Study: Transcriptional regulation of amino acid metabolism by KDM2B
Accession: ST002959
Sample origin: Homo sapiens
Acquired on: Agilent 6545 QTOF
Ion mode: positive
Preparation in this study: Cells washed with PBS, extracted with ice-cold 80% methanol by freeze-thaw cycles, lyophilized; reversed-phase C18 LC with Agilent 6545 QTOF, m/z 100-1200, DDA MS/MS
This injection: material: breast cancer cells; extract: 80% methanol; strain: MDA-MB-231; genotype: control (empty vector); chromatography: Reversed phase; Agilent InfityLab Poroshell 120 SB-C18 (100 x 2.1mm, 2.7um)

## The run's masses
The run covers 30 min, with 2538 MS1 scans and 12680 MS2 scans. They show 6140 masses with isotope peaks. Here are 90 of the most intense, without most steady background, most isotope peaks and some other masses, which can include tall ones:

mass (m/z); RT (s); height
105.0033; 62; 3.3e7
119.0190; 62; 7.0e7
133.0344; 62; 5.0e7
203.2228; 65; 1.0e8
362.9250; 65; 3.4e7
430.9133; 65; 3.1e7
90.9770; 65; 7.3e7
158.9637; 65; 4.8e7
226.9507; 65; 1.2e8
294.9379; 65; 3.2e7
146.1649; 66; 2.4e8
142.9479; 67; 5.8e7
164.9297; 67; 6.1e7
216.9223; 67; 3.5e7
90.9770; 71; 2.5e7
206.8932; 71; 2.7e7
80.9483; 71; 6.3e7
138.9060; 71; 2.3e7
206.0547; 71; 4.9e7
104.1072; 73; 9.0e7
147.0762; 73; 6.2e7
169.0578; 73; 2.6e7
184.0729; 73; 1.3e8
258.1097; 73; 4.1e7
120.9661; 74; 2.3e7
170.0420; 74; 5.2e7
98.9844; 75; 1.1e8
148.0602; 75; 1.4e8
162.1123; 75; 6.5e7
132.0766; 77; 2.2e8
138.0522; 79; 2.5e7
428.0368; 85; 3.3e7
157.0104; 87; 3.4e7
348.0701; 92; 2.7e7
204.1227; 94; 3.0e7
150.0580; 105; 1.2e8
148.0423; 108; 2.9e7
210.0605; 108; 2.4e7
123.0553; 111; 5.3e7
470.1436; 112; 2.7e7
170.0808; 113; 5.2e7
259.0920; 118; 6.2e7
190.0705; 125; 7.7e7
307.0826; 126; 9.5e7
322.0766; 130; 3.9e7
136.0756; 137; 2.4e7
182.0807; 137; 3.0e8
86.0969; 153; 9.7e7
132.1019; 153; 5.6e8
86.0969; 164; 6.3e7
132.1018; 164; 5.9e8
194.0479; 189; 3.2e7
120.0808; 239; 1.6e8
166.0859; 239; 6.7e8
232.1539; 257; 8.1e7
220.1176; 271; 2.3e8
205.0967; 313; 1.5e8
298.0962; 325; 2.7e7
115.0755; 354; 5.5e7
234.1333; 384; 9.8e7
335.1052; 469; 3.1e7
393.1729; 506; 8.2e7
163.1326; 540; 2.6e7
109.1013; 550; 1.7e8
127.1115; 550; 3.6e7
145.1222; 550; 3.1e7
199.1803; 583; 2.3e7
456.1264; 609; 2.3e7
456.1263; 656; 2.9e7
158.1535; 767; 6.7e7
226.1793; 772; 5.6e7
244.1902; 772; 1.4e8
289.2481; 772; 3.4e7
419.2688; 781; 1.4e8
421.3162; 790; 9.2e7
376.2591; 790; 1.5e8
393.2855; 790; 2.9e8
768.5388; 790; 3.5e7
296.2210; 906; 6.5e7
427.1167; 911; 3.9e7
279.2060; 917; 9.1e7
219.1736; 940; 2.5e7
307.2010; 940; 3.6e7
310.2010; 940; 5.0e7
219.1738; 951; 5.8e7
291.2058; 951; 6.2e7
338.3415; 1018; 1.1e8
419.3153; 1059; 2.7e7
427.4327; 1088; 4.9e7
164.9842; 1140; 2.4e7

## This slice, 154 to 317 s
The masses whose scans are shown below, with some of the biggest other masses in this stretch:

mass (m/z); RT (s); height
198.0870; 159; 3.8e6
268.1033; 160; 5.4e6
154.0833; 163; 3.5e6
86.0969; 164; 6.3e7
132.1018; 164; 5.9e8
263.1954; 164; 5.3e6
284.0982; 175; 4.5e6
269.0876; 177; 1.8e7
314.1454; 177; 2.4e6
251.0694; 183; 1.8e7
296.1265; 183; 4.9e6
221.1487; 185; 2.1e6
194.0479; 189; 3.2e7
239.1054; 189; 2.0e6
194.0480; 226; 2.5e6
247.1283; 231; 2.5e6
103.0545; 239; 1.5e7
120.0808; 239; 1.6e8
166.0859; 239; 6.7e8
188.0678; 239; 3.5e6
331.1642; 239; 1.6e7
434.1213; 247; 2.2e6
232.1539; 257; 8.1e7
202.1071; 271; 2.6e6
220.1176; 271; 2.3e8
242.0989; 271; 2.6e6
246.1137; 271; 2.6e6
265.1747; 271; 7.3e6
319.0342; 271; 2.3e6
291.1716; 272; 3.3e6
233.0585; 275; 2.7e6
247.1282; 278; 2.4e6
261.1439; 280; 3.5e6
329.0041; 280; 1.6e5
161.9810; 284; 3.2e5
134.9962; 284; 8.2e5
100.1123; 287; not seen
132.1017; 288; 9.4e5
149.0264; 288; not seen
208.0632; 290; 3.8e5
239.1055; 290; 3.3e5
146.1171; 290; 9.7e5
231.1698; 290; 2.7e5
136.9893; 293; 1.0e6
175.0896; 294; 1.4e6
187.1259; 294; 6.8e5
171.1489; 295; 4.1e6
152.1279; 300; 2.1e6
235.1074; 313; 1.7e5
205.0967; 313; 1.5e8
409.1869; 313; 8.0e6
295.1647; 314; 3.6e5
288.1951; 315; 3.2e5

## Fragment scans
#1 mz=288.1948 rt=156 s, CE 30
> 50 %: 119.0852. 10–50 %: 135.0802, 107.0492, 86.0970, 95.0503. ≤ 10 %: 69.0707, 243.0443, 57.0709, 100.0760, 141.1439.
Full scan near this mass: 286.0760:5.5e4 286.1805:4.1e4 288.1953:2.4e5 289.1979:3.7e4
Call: Likely formula C18H22O2 ([M+NH4]+, ion C18H26NO2+).
Chance of each structure for C18H22O2 [M+NH4]+: 0.10 Dicumyl peroxide, CC(C)(OOC(C)(C)c1ccccc1)c1ccccc1; 0.90 something else
Assigned peaks: 135.0802 = C9H11O+; 119.0852 = C9H11+; 107.0492 = C7H7O+; 95.0503 = C6H7O+; 69.0707 = C5H9+; 57.0709 = C4H9+

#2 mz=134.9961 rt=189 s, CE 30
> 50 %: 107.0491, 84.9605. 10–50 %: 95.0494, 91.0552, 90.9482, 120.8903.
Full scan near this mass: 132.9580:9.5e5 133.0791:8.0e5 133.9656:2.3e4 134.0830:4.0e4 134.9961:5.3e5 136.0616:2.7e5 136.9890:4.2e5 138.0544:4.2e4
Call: No confident formula. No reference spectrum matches.

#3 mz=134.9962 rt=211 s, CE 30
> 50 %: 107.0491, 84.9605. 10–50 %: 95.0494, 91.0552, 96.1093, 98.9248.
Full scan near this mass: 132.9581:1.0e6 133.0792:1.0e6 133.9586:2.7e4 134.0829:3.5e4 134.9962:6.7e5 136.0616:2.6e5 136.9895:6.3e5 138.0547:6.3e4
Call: No confident formula. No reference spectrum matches.

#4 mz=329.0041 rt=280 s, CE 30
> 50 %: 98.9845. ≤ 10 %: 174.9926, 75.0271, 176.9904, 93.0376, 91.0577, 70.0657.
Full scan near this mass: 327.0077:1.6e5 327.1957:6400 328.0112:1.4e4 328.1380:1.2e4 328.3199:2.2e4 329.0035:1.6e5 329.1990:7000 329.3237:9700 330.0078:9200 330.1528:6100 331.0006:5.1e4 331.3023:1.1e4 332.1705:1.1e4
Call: Candidate ion formulas, none certain: C6H11N4O8P2+ 0.14; C7H11ClN4O7P+ 0.11. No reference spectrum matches.

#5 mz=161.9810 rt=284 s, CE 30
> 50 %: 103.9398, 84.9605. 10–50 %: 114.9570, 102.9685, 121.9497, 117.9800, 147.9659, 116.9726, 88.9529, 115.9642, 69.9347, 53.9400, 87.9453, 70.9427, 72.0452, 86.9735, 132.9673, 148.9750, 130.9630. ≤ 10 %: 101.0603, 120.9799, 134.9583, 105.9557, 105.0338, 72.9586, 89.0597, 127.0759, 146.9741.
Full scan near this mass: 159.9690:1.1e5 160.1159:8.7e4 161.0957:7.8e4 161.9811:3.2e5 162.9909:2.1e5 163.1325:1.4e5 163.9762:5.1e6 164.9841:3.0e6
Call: Reads as inorganic or metal-containing ion.

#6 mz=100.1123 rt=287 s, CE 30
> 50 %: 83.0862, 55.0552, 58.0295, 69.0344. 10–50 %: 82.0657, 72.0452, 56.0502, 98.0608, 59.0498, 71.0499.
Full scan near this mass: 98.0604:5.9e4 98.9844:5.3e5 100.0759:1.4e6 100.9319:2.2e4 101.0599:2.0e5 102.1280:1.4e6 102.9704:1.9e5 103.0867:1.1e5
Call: Neutral losses: NH3 to 83.0862, C2H7N to 55.0552. Fragments with one fitting formula: 83.0862 C6H11+. No confident formula. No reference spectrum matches.

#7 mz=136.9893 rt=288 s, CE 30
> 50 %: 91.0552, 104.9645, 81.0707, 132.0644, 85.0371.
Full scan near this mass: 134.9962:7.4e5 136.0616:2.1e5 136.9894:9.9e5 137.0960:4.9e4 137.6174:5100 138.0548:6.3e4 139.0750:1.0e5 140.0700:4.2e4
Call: Probably not a sample metabolite as such: iron adduct ion, FeC2H9O3+. This scan alone may not settle the call.

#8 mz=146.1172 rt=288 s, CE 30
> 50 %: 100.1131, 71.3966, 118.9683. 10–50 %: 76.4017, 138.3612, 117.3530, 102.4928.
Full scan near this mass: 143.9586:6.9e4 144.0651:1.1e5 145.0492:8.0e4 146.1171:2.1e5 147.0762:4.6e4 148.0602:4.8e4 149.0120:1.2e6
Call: The ion is C7H16NO2+. Some main peaks are unassigned, so the spectrum may be mixed.

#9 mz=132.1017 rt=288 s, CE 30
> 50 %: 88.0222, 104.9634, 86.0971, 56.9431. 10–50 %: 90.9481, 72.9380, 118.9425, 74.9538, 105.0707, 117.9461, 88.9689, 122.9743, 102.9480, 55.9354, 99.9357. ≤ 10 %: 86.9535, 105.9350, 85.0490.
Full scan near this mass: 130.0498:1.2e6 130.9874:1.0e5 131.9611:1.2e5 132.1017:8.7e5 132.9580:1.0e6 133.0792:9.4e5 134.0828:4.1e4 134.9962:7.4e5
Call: The ion is C6H14NO2+. Some main peaks are unassigned, so the spectrum may be mixed.

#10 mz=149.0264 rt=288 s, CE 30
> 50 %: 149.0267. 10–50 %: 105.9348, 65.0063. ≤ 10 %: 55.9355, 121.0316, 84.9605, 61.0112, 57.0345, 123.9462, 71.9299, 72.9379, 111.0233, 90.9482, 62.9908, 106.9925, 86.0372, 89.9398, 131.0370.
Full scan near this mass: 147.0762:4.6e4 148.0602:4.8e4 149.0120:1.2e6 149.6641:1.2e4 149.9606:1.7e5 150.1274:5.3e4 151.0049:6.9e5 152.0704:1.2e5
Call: Best ion formula, uncertain: C5H9O3S+. This spectrum alone may not be enough to confirm it.

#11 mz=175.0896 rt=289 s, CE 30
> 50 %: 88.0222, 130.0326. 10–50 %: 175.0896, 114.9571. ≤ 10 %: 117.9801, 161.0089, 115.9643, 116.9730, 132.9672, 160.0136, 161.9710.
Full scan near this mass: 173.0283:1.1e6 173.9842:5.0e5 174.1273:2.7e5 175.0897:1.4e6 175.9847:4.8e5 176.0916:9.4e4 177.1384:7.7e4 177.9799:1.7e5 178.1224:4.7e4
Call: Likely formula C7H14N2OS ([M+H]+, ion C7H15N2OS+).
Chance of each structure for C7H14N2OS [M+H]+: 0.37 N,N-dimethylmorpholine-4-carbothioamide, CN(C)C(=S)N1CCOCC1; 0.63 something else
Assigned peaks: 175.0896 = precursor; 130.0326 = C5H8NOS+; 88.0222 = C3H6NS+

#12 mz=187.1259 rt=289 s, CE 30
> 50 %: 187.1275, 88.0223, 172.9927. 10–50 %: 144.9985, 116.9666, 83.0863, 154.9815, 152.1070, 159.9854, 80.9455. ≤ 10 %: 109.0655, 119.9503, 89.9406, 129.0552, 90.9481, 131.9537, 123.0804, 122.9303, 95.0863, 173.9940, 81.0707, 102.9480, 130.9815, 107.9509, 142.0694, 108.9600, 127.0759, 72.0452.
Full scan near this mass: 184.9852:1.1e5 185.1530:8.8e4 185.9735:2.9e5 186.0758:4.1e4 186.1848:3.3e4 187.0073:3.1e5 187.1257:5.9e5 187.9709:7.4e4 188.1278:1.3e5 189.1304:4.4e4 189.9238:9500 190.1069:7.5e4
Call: Likely formula C9H18N2S ([M+H]+, ion C9H19N2S+).

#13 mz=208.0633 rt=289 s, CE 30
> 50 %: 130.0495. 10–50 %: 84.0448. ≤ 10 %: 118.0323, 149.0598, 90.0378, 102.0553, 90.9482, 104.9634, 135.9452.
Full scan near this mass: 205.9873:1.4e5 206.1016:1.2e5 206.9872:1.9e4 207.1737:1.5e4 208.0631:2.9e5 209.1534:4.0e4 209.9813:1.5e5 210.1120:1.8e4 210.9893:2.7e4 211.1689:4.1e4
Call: Best ion formula, uncertain: C7H14NO4S+. This spectrum alone may not be enough to confirm it.
Assigned peaks: 130.0495 = C5H8NO3+; 118.0323 = C4H8NOS+; 90.0378 = C3H8NS+; 84.0448 = C4H6NO+

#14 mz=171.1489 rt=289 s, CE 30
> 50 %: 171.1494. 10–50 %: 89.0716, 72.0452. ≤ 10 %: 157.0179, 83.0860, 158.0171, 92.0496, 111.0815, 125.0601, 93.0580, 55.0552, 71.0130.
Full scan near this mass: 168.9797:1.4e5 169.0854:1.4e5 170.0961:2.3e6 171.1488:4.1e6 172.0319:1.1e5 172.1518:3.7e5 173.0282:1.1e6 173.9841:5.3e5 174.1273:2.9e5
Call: [M+H]+ of C9H18N2O; best candidate, uncertain: 3-Cyclohexyl-1,1-dimethylurea, CN(C)C(=O)NC1CCCCC1.
Chance of each structure for C9H18N2O [M+H]+: 0.65 3-Cyclohexyl-1,1-dimethylurea, CN(C)C(=O)NC1CCCCC1; 0.35 something else
Assigned peaks: 171.1494 = precursor; 92.0496 = C6H6N+; 89.0716 = C3H9N2O+; 83.0860 = C6H11+; 72.0452 = C3H6NO+

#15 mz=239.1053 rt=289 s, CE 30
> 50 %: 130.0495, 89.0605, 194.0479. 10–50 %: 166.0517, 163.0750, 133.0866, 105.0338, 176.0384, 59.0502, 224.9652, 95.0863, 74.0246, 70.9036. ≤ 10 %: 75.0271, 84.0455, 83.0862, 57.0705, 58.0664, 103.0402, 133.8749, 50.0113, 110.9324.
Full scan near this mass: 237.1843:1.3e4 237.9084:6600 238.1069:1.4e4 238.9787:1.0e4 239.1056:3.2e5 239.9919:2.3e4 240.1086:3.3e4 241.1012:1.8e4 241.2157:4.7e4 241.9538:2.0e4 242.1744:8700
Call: Likely formula C8H15NO4S ([M+NH4]+, ion C8H19N2O4S+). Likely class: Carboxylic acids and derivatives.
Assigned peaks: 194.0479 = C6H12NO4S+; 176.0384 = C6H10NO3S+; 133.0866 = C6H13O3+; 130.0495 = C5H8NO3+; 105.0338 = C7H5O+; 103.0402 = C4H7O3+; 95.0863 = C7H11+; 89.0605 = C4H9O2+; 84.0455 = C4H6NO+; 83.0862 = C6H11+; 75.0271 = C3H7S+; 74.0246 = C2H4NO2+; 59.0502 = C3H7O+; 57.0705 = C4H9+

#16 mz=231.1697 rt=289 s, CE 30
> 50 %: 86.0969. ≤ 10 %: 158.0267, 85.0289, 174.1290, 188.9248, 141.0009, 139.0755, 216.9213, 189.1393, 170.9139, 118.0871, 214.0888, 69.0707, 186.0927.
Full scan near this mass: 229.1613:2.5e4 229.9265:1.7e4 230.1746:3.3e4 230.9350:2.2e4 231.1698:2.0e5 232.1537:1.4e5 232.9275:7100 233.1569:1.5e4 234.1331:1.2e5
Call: Likely formula C11H22N2O3 ([M+H]+, ion C11H23N2O3+). Likely class: Carboxylic acids and derivatives. This scan alone may not settle the call.
Assigned peaks: 86.0969 = C5H12N+; 85.0289 = C4H5O2+

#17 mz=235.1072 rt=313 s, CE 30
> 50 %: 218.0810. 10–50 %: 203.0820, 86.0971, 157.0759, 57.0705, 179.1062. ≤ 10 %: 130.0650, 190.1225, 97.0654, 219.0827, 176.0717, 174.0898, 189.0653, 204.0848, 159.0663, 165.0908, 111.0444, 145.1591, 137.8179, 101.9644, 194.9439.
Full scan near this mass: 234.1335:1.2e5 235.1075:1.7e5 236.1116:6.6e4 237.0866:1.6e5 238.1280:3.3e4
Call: Neutral losses: NH3 to 218.0810, CH4O to 203.0820. Fragments with one fitting formula: 97.0654 C6H9O+, 86.0971 C5H12N+, 57.0705 C4H9+. No confident formula. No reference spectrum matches.

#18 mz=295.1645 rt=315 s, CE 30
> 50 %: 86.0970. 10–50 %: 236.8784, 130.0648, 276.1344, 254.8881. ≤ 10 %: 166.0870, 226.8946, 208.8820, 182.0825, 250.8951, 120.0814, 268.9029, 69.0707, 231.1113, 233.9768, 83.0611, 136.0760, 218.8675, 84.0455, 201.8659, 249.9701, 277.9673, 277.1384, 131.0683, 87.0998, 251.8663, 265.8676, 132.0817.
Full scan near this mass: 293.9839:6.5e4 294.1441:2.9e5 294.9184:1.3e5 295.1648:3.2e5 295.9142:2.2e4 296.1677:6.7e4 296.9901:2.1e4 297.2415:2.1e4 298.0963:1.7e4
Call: Tentatively Ile-Tyr, CCC(C)C(N)C(=O)NC(Cc1ccc(O)cc1)C(=O)O or a related isomer (C15H22N2O4, [M+H]+).
Assigned peaks: 182.0825 = C9H12NO3+; 166.0870 = C9H12NO2+; 130.0648 = C9H8N+; 120.0814 = C8H10N+; 86.0970 = C5H12N+; 83.0611 = C4H7N2+; 69.0707 = C5H9+

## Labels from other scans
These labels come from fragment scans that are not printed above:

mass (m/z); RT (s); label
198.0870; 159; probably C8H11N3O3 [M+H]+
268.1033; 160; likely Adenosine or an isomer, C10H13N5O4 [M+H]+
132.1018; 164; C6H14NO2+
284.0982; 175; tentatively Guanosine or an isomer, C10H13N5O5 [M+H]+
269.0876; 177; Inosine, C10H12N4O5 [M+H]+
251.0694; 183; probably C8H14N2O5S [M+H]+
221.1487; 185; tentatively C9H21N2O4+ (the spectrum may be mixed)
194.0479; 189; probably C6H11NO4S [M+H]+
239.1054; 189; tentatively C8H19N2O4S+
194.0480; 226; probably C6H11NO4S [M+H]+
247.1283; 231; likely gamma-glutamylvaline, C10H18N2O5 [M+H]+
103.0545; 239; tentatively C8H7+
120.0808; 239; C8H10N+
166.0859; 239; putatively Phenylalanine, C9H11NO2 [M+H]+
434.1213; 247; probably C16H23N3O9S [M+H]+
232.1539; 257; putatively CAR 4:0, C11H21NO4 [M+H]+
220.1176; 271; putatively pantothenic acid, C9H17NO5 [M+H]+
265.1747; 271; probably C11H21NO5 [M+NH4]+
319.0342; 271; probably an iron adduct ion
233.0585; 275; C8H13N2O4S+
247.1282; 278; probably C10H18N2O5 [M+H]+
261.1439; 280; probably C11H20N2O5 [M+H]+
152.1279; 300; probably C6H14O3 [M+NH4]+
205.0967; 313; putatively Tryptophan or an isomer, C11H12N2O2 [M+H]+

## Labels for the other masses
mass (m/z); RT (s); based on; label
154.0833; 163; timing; probably [M+Na]+ of the molecule that gives 132.1018 (C6H13NO2)
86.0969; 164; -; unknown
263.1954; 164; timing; probably [2M+H]+ of the molecule that gives 132.1018 (C6H13NO2)
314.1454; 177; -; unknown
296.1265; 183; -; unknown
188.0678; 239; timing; probably [M+Na]+ of the molecule that gives 166.0859 (putatively Phenylalanine)
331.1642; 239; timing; probably [2M+H]+ of the molecule that gives 166.0859 (putatively Phenylalanine)
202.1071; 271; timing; probably [M+H-H2O]+ of the molecule that gives 220.1176 (putatively pantothenic acid)
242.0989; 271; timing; probably [M+Na]+ of the molecule that gives 220.1176 (putatively pantothenic acid)
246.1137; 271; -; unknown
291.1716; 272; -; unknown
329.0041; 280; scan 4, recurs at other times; unknown (perhaps background, or a peak's tail)
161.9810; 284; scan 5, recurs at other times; probably an inorganic or metal-containing ion (perhaps background, or a peak's tail)
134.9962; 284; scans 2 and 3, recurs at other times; unknown (perhaps background, or a peak's tail)
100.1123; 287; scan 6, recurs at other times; unknown (perhaps background, or a peak's tail)
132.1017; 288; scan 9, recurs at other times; probably C6H14NO2+ (the spectrum may be mixed) (perhaps background, or a peak's tail)
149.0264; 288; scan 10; tentatively C5H9O3S+ (not in the survey scan, so doubtful)
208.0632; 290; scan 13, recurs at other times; tentatively C7H14NO4S+ (perhaps background, or a peak's tail)
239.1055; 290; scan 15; probably C8H15NO4S [M+NH4]+
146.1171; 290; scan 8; probably C7H16NO2+ (the spectrum may be mixed)
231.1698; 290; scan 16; probably C11H22N2O3 [M+H]+
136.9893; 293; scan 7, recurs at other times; probably an iron adduct ion (perhaps background, or a peak's tail)
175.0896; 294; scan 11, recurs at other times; probably C7H14N2OS [M+H]+ (perhaps background, or a peak's tail)
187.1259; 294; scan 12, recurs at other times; probably C9H18N2S [M+H]+ (perhaps background, or a peak's tail)
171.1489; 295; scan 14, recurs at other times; tentatively 3-Cyclohexyl-1,1-dimethylurea, C9H18N2O [M+H]+ (perhaps background, or a peak's tail)
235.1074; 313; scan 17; unknown
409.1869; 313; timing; probably [2M+H]+ of the molecule that gives 205.0967 (putatively Tryptophan or an isomer)
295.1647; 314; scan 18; tentatively Ile-Tyr or an isomer, C15H22N2O4 [M+H]+
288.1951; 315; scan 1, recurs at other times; probably C18H22O2 [M+NH4]+ (perhaps background, or a peak's tail)

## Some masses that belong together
- At 164 s, 3 masses probably come from one molecule, C6H13NO2: 132.1018 [M+H]+, 154.0833 [M+Na]+ and 263.1954 [2M+H]+.
- At 239 s, 3 masses probably come from one molecule, putatively Phenylalanine (C9H11NO2): 166.0859 [M+H]+, 188.0678 [M+Na]+ and 331.1642 [2M+H]+.
- At 271 s, 3 masses probably come from one molecule, putatively pantothenic acid (C9H17NO5): 220.1176 [M+H]+, 242.0989 [M+Na]+ and 202.1071 [M+H-H2O]+.
- At 313 s, 2 masses probably come from one molecule, putatively Tryptophan or an isomer (C11H12N2O2): 205.0967 [M+H]+ and 409.1869 [2M+H]+.